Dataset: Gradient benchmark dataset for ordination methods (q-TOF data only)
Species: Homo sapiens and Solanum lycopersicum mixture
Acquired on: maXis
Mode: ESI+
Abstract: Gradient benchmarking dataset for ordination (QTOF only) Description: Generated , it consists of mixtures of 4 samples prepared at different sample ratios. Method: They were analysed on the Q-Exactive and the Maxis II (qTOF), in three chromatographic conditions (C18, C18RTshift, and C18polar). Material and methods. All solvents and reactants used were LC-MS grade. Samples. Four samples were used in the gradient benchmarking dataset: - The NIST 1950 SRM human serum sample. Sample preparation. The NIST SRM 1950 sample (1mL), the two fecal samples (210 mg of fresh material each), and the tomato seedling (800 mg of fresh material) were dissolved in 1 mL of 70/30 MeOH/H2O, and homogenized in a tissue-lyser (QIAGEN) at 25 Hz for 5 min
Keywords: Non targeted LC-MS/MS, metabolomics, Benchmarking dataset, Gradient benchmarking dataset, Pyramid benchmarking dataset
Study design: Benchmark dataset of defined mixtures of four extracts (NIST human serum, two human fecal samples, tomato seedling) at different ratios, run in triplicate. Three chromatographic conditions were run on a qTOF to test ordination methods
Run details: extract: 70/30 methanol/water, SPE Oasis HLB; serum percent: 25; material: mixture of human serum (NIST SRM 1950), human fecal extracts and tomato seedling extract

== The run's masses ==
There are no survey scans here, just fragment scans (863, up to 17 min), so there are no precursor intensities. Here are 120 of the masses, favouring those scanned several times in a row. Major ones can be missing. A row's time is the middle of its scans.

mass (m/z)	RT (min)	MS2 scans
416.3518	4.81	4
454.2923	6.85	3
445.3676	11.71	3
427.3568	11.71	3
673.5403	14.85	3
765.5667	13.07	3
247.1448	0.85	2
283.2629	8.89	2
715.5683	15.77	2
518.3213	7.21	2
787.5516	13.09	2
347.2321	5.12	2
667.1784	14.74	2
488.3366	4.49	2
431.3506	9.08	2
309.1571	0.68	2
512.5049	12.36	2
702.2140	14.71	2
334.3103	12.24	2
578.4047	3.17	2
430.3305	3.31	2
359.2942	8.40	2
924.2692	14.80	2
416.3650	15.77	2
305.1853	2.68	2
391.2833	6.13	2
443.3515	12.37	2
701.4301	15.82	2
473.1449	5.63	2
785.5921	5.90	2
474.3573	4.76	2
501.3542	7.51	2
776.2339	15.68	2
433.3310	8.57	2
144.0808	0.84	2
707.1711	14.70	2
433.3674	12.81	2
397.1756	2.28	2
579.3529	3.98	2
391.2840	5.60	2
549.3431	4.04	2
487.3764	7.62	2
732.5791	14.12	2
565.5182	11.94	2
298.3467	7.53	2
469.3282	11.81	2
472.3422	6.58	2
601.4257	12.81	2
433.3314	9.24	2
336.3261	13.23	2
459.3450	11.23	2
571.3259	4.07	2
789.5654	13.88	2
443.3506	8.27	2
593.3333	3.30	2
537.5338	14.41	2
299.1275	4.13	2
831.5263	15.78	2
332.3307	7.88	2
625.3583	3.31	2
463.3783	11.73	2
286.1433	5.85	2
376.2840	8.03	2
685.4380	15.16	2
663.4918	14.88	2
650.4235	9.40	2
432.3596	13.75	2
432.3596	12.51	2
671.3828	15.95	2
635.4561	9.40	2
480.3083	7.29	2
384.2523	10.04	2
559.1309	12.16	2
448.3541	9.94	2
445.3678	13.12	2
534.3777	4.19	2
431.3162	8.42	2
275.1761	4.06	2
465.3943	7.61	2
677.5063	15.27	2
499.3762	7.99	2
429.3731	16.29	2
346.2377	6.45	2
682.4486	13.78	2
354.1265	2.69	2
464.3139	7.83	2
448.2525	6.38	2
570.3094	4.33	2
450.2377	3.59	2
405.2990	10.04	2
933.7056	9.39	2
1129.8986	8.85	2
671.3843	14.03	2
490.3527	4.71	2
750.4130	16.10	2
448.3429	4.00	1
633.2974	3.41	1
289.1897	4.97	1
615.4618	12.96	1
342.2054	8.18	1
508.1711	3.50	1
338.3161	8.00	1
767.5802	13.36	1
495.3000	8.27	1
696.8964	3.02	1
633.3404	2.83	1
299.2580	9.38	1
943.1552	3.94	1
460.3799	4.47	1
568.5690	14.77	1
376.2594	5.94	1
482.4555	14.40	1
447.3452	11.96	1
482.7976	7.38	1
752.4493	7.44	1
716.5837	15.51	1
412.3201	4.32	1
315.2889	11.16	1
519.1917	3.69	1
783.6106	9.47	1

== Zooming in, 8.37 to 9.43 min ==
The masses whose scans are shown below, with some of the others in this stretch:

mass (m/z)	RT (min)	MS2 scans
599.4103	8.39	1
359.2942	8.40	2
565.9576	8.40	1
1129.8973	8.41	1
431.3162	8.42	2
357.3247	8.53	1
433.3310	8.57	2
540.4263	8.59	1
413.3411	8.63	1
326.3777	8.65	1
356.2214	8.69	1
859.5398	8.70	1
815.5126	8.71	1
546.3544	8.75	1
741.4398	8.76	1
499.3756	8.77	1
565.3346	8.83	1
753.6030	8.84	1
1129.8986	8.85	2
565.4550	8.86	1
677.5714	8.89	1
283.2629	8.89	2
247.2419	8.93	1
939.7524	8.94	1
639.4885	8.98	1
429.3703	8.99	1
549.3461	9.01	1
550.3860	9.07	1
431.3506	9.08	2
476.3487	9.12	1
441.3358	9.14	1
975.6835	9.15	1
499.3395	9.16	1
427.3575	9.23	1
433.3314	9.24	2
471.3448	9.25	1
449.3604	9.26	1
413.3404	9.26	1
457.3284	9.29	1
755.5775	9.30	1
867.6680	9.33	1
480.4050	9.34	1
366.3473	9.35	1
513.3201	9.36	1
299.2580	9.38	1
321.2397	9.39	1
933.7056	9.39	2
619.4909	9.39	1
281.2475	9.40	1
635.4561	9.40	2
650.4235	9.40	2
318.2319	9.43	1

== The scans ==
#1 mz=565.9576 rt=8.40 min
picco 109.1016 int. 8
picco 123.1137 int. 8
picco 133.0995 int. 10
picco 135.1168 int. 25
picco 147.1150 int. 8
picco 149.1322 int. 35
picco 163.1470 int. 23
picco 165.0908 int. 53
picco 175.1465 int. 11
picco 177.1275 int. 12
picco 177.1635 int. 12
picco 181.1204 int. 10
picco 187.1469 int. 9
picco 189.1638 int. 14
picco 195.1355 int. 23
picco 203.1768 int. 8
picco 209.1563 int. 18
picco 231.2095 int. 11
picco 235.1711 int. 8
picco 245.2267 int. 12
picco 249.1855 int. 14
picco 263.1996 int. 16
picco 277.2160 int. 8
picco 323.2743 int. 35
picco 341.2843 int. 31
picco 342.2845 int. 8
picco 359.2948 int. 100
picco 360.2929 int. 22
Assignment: By mass alone: 163.1470 C12H19+, 149.1322 C11H17+, 135.1168 C10H15+, 109.1016 C8H13+.

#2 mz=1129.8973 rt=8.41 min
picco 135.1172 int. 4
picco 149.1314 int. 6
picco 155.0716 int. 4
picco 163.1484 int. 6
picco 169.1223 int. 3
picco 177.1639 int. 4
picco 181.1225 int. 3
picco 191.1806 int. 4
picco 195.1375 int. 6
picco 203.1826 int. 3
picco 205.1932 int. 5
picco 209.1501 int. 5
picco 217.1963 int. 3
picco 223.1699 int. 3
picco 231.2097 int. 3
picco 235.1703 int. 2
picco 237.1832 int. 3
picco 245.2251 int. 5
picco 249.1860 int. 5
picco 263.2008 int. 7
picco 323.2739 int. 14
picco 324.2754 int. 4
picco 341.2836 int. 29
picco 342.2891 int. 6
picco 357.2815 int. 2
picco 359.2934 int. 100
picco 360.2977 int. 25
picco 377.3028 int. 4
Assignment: By mass alone: 163.1484 C12H19+, 149.1314 C11H17+.

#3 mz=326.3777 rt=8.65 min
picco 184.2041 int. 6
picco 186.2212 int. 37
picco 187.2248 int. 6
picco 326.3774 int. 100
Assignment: [M]+ of C22H48N; probably Didecyl-dimethylammonium, CCCCCCCCCC[N+](C)(C)CCCCCCCCCC or a near isomer. A better scan would help confirm this.
Assigned peaks: m/z 186.2212 C12H28N+ loss of C10H20 | m/z 326.3774 C22H48N+ (precursor)

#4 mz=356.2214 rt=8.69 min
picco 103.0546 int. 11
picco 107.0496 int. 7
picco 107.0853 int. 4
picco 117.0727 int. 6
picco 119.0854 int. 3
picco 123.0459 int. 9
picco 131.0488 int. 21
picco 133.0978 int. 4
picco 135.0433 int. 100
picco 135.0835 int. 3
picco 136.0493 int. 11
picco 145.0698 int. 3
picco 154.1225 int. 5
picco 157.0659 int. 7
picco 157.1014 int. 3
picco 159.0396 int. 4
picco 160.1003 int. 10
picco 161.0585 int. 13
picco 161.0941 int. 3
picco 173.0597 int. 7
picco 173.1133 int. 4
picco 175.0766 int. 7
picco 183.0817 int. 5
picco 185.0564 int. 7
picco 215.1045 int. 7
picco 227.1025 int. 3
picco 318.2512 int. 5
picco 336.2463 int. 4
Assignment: The ion is C22H30NO3+. A better scan would help confirm this.
Assigned peaks: m/z 103.0546 C8H7+ | m/z 107.0496 C7H7O+ | m/z 131.0488 C9H7O+ | m/z 135.0433 C8H7O2+ | m/z 154.1225 C9H16NO+ | m/z 161.0585 C10H9O2+ loss of C12H21NO | m/z 173.0597 C11H9O2+ loss of C11H21NO

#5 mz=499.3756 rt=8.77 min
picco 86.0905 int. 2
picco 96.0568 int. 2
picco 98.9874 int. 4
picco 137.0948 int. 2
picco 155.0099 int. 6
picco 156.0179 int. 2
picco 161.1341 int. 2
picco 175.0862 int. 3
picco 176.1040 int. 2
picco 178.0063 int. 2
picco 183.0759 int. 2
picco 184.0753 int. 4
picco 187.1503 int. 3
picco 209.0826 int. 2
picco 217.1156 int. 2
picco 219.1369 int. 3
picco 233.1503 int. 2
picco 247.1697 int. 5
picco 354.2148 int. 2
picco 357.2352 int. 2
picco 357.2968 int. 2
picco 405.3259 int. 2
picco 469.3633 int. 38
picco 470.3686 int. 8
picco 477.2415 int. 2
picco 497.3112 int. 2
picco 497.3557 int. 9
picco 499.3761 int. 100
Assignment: Ion formula probably C30H52NaO4+.
Ranked candidates for C30H52O4 [M+Na]+: CC(C)(O)C1CCC(C)(C2CCC3(C)C2CCC2C4(C)CCC(O)C(C)(CO)C4CCC23C)O1: 0.15 | C=C(C)C(O)CCC(C)(O)C1CCC2(C)C1CCC1C3(C)CCC(O)C(C)(CO)C3CCC12C: 0.06 | not listed: 0.79
Assigned peaks: m/z 219.1369 C14H19O2+ | m/z 233.1503 C13H22NaO2+ | m/z 247.1697 C16H23O2+ | m/z 469.3633 C29H50NaO3+ loss of CH2O | m/z 499.3761 C30H52NaO4+ (precursor)

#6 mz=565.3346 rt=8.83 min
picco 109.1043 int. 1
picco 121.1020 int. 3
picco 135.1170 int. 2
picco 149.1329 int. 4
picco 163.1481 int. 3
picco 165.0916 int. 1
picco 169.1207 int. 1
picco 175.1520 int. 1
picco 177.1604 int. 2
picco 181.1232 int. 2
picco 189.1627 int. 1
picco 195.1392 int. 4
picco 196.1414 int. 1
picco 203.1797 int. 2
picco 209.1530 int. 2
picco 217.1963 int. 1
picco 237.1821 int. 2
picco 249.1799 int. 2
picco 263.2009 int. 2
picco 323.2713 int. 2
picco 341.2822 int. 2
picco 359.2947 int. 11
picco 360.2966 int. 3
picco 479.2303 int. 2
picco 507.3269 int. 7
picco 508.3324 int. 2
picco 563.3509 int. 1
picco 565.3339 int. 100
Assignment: By mass alone: 165.0916 C10H13O2+, 163.1481 C12H19+, 149.1329 C11H17+, 135.1170 C10H15+, 121.1020 C9H13+.

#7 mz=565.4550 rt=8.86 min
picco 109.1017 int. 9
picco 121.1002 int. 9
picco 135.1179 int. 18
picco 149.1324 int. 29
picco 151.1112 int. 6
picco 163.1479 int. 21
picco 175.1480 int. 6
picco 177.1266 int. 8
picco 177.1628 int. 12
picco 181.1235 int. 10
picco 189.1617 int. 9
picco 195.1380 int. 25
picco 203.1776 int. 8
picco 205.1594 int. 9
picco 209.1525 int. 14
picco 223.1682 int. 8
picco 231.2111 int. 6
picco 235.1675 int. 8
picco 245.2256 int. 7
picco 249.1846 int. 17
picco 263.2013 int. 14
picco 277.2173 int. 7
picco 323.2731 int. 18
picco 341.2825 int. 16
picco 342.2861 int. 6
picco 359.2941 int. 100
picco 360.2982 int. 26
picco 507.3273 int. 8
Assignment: By mass alone: 163.1479 C12H19+, 149.1324 C11H17+, 121.1002 C9H13+, 109.1017 C8H13+.

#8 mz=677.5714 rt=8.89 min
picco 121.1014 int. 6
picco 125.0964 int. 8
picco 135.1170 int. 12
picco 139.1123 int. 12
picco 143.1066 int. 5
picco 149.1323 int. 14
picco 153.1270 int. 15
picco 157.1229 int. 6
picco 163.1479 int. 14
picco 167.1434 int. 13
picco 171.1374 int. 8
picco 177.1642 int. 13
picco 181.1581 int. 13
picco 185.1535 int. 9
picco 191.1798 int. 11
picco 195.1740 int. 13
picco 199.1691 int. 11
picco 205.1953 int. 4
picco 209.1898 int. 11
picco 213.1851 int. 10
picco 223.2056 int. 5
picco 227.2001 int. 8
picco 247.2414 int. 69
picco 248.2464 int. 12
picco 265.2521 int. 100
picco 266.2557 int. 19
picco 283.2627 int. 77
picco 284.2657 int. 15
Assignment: Ranked ion formulas (unconfirmed): C42H77O6+ 0.66. The first would be C42H76O6 as [M+H]+. Under C42H77O6+: peaks explained: 283.2627 C18H35O2+, 265.2521 C18H33O+, 247.2414 C18H31+, 227.2001 C14H27O2+, 223.2056 C15H27O+, 213.1851 C13H25O2+, 209.1898 C14H25O+, 205.1953 C15H25+, 199.1691 C12H23O2+, 195.1740 C13H23O+, 191.1798 C14H23+, 185.1535 C11H21O2+, 181.1581 C12H21O+, 177.1642 C13H21+, 171.1374 C10H19O2+, 167.1434 C11H19O+, 163.1479 C12H19+, 157.1229 C9H17O2+, 153.1270 C10H17O+, 149.1323 C11H17+, 143.1066 C8H15O2+, 139.1123 C9H15O+, 135.1170 C10H15+, 125.0964 C8H13O+, 121.1014 C9H13+.

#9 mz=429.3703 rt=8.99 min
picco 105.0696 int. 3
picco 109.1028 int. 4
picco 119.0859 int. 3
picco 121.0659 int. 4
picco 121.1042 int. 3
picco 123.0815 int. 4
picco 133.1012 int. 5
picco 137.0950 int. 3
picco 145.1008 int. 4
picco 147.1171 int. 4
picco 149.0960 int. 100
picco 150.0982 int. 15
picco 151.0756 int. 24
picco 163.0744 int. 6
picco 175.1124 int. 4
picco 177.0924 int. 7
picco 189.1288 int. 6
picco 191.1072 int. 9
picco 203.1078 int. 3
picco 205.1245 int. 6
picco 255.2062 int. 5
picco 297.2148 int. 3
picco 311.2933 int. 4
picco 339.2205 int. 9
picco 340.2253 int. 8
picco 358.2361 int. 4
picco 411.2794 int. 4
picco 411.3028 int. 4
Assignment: Ranked ion formulas (unconfirmed): C29H49O2+ 0.33.

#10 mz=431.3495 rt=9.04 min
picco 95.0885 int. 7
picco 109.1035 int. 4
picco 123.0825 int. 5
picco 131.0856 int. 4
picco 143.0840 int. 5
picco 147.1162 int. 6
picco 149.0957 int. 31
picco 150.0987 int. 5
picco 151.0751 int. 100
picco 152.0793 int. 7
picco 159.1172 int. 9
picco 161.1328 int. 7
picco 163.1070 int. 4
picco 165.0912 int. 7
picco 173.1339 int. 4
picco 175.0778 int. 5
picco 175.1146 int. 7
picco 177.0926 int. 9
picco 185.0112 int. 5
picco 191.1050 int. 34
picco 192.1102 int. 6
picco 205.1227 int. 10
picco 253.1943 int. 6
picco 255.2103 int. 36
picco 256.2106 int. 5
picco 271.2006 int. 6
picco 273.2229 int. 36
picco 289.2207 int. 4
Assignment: Ion formula probably C28H47O3+. A better scan would help confirm this.
Assigned peaks: m/z 131.0856 C10H11+ | m/z 147.1162 C11H15+ | m/z 149.0957 C10H13O+ | m/z 151.0751 C9H11O2+ | m/z 159.1172 C12H15+ | m/z 161.1328 C12H17+ | m/z 165.0912 C10H13O2+ | m/z 205.1227 C13H17O2+ | m/z 255.2103 C19H27+ loss of C9H20O3

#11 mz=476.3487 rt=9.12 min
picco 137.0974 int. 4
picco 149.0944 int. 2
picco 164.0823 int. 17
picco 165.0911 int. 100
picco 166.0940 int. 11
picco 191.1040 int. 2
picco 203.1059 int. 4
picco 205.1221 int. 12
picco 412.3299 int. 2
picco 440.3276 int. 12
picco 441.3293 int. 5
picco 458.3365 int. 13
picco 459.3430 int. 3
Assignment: Ranked ion formulas (unconfirmed): C27H46N3O4+ 0.59. The first would be C27H45N3O4 as [M+H]+. Under C27H46N3O4+: fragments: 458.3365 C27H44N3O3+, 440.3276 C27H42N3O2+, 205.1221 C13H17O2+, 203.1059 C13H15O2+, 165.0911 C10H13O2+, 164.0823 C8H10N3O+. Losses from the precursor: H2O to 458.3365, 2 H2O to 440.3276.

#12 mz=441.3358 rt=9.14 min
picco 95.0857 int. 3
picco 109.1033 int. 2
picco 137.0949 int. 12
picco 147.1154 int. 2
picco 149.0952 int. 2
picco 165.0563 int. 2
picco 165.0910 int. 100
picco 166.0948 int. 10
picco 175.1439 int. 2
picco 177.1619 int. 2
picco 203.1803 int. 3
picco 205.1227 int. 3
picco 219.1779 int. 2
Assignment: Ion formula probably C29H45O3+. A better scan would help confirm this.
Assigned peaks: m/z 137.0949 C9H13O+ | m/z 165.0910 C10H13O2+

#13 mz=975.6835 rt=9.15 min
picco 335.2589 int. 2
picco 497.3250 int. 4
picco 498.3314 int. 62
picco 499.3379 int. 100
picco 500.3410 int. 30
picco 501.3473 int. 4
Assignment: Ion formula probably C58H96NaO10+. Likely class: Prenol lipids.

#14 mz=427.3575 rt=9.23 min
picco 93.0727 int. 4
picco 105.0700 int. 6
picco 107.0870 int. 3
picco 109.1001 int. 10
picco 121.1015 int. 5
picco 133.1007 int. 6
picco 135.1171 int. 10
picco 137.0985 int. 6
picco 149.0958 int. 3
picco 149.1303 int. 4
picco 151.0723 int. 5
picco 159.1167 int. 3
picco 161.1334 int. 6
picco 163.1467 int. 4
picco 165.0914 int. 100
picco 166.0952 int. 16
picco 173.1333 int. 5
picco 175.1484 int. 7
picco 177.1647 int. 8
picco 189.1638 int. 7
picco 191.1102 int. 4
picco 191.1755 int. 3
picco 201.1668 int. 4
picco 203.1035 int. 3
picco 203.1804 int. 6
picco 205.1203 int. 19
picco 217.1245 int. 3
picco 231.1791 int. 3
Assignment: Ion formula probably C29H47O2+.
Ranked candidates for C29H46O2 [M+H]+: CC(C)=CCCC(C)=CCCC(C)CCCC1(C)CCc2c(C)c(O)c(C)c(C)c2O1: 0.45 | CC(C)=CCCC(C)=CCCC(C)=CCCC(C)CCc1c(C)c(O)c(C)c(C)c1O: 0.04 | not listed: 0.51
Assigned peaks: m/z 105.0700 C8H9+ | m/z 109.1001 C8H13+ | m/z 121.1015 C9H13+ | m/z 133.1007 C10H13+ | m/z 135.1171 C10H15+ | m/z 165.0914 C10H13O2+ | m/z 175.1484 C13H19+ | m/z 189.1638 C14H21+ | m/z 203.1804 C15H23+

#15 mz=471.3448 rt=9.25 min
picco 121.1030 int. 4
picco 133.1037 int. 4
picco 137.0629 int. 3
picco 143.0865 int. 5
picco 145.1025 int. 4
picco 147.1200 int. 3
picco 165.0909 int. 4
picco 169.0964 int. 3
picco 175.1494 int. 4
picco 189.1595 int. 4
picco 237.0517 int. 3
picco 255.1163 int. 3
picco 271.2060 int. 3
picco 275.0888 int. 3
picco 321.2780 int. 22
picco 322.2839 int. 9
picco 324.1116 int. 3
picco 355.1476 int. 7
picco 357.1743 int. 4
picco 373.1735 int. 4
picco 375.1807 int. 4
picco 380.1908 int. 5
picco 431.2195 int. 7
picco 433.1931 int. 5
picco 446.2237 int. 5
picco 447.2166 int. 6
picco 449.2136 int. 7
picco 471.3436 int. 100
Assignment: Ion formula probably C28H48NaO4+. A better scan would help confirm this.

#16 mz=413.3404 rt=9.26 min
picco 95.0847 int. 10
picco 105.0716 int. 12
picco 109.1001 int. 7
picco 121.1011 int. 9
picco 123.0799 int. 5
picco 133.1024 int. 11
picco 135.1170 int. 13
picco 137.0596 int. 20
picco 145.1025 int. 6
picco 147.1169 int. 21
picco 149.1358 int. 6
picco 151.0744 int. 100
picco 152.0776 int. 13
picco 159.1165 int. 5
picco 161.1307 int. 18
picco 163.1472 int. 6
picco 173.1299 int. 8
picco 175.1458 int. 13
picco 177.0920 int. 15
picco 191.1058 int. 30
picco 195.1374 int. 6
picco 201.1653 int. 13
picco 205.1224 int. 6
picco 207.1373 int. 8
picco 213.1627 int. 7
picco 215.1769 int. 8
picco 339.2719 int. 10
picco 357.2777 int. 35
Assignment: Ion formula probably C28H45O2+.
Ranked candidates: CC(C)=CCCC(C)CCCC(C)=CCCC1(C)CCc2cc(O)c(C)c(C)c2O1 as [M+H]+: 0.08 | Certonardosterol D, C=C(CCC(C)C1CC(O)C2C3CC(O)C4CC(O)CCC4(C)C3CCC12C)C(C)CO as [M+H-2H2O]+: 0.04 | not listed: 0.88
Assigned peaks: m/z 95.0847 C7H11+ | m/z 109.1001 C8H13+ | m/z 121.1011 C9H13+ | m/z 123.0799 C8H11O+ | m/z 135.1170 C10H15+ | m/z 137.0596 C8H9O2+ | m/z 147.1169 C11H15+ | m/z 151.0744 C9H11O2+ | m/z 159.1165 C12H15+ | m/z 163.1472 C12H19+ | m/z 191.1058 C12H15O2+ | m/z 195.1374 C12H19O2+ | m/z 205.1224 C13H17O2+ | m/z 207.1373 C13H19O2+ | m/z 213.1627 C16H21+ | m/z 357.2777 C24H37O2+ loss of C4H8

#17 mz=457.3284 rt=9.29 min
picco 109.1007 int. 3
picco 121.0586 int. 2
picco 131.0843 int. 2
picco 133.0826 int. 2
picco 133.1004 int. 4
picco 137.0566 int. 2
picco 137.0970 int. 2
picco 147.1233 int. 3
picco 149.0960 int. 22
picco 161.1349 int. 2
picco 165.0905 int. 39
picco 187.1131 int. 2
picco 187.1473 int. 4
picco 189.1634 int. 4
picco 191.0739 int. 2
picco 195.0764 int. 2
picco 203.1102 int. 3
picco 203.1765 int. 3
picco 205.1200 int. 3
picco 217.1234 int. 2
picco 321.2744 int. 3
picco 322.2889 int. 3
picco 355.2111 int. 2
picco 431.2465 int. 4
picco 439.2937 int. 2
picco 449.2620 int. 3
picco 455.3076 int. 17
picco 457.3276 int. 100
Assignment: By mass alone: 147.1233 C5H15N4O+, 133.1004 C10H13+, 109.1007 C8H13+.

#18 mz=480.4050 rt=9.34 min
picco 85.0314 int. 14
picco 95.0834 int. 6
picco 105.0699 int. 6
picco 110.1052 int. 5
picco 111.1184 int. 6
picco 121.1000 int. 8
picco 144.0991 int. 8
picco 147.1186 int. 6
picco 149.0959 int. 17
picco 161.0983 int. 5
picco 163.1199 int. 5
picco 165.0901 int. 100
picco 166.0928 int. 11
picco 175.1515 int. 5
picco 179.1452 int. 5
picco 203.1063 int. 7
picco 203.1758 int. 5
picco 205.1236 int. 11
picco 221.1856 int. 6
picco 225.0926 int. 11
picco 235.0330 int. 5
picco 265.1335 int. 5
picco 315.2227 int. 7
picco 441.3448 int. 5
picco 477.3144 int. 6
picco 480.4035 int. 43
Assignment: Tentatively Cc1c(C)c2c(c(C)c1O)CCC(C)(CCCC(C)CCCC(C)(O)CCCC(C)(C)O)O2 or a related isomer (C29H50O4, [M+NH4]+). Likely class: Prenol lipids.
Ranked candidates for C29H50O4 [M+NH4]+: Cc1c(C)c2c(c(C)c1O)CCC(C)(CCCC(C)CCCC(C)(O)CCCC(C)(C)O)O2: 0.15 | Cc1c(C)c2c(c(C)c1O)CCC(C)(CCCC(C)CC(O)CC(C)CCCC(C)(C)O)O2: 0.06 | not listed: 0.79
Assigned peaks: m/z 105.0699 C8H9+ | m/z 149.0959 C10H13O+ | m/z 165.0901 C10H13O2+ | m/z 203.1063 C13H15O2+ | m/z 480.4035 C29H54NO4+ (precursor)

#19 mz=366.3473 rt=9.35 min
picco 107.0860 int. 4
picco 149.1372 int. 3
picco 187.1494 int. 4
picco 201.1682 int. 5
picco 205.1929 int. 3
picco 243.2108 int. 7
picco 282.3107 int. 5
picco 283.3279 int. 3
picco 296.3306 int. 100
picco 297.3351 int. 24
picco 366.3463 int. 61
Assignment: Ranked ion formulas (unconfirmed): C22H44N3O+ 0.29.

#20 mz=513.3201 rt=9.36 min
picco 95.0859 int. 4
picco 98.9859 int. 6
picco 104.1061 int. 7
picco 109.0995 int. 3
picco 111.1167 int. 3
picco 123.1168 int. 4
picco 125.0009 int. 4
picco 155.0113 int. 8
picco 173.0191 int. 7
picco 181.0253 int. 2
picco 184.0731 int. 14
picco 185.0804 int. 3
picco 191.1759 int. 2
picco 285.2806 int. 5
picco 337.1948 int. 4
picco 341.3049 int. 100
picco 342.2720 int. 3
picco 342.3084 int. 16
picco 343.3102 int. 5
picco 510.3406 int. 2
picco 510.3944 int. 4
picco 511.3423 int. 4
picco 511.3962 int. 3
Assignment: Probably LPG 18:0, C24H49O9P, as [M+H]+.
Assigned peaks: m/z 123.1168 C9H15+ | m/z 341.3049 C21H41O3+ loss of C3H9O6P

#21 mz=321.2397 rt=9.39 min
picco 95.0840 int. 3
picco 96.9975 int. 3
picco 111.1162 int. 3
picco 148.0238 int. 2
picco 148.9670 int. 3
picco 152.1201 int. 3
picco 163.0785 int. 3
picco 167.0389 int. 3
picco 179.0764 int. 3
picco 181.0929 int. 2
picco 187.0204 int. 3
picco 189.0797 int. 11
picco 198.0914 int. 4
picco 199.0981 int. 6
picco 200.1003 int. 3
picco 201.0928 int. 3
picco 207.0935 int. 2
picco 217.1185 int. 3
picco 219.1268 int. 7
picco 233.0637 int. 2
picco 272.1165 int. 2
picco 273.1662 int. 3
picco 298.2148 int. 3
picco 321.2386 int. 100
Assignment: Ion formula probably C18H34NaO3+. A better scan would help confirm this.

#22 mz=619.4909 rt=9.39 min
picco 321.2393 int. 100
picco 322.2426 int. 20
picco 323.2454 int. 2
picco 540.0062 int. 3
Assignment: Ion formula probably C36H68NaO6+.
Assigned peaks: m/z 321.2393 C18H34NaO3+

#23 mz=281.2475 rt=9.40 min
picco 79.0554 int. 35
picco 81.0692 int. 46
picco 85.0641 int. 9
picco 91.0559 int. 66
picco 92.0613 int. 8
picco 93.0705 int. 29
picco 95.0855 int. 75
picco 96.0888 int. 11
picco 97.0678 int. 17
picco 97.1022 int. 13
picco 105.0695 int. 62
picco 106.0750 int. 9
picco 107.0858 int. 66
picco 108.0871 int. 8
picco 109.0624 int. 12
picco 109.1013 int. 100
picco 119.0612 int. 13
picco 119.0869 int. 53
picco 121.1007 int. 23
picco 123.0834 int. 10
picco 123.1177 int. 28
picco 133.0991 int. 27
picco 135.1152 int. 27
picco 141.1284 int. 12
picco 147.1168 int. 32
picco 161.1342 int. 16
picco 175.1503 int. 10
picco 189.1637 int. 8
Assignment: The ion is C18H33O2+. A better scan would help confirm this.
Assigned peaks: m/z 81.0692 C6H9+ | m/z 85.0641 C5H9O+ loss of C13H24O | m/z 93.0705 C7H9+ loss of C11H24O2 | m/z 95.0855 C7H11+ loss of C11H22O2 | m/z 105.0695 C8H9+ | m/z 107.0858 C8H11+ loss of C10H22O2 | m/z 109.1013 C8H13+ loss of C10H20O2 | m/z 121.1007 C9H13+ loss of C9H20O2 | m/z 147.1168 C11H15+

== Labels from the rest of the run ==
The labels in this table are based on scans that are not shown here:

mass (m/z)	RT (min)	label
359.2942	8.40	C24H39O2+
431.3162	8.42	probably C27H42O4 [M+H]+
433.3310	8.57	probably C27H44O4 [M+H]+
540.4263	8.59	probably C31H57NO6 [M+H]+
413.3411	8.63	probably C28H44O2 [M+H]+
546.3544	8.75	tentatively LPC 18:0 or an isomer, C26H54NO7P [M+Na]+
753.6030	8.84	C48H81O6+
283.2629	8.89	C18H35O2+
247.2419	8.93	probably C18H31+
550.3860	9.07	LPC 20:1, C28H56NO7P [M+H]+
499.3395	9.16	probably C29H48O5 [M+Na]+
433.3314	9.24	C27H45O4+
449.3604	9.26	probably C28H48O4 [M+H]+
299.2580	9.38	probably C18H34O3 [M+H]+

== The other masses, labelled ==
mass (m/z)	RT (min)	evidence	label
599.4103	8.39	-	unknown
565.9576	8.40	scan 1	unknown
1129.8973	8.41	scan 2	unknown
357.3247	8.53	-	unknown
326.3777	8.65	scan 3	likely Didecyl-dimethylammonium or an isomer, C22H48N [M]+, usually a lab contaminant
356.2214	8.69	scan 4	probably C22H30NO3+
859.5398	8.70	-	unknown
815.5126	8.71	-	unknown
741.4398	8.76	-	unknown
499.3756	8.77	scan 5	tentatively C30H52NaO4+
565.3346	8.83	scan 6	unknown
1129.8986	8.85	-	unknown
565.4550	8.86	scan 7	unknown
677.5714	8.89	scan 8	unknown
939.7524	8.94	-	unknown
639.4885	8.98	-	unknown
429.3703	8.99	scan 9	unknown
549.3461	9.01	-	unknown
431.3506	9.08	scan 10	tentatively C28H47O3+
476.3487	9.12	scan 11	unknown
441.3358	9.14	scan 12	tentatively C29H45O3+
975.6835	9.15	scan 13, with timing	probably [2M+Na]+ of the molecule that gives 499.3395 (C29H48O5)
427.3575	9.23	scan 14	tentatively C29H47O2+
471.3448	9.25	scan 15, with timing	probably [M+Na]+ of the molecule that gives 449.3604 (C28H48O4)
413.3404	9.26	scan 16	tentatively C28H45O2+
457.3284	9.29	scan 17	unknown
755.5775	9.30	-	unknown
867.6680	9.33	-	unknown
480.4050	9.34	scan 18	tentatively Cc1c(C)c2c(c(C)c1O)CCC(C)(CCCC(C)CCCC(C)(O)CCCC(C)(C)O)O2 or an isomer, C29H50O4 [M+NH4]+
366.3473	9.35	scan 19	unknown
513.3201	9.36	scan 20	likely LPG 18:0, C24H49O9P [M+H]+
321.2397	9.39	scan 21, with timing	probably [M+Na]+ of the molecule that gives 299.2580 (C18H34O3)
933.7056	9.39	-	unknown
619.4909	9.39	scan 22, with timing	probably [2M+Na]+ of the molecule that gives 299.2580 (C18H34O3)
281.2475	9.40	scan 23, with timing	probably [M+H-H2O]+ of the molecule that gives 299.2580 (C18H34O3)
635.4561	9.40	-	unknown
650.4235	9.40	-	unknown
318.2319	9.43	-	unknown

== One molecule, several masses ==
- At 9.16 min, 2 masses probably come from one molecule, C29H48O5: 499.3395 [M+Na]+ and 975.6835 [2M+Na]+.
- At 9.26 min, 2 masses probably come from one molecule, C28H48O4: 449.3604 [M+H]+ and 471.3448 [M+Na]+.
- At 9.38 min, 4 masses probably come from one molecule, C18H34O3: 299.2580 [M+H]+, 321.2397 [M+Na]+, 281.2475 [M+H-H2O]+ and 619.4909 [2M+Na]+.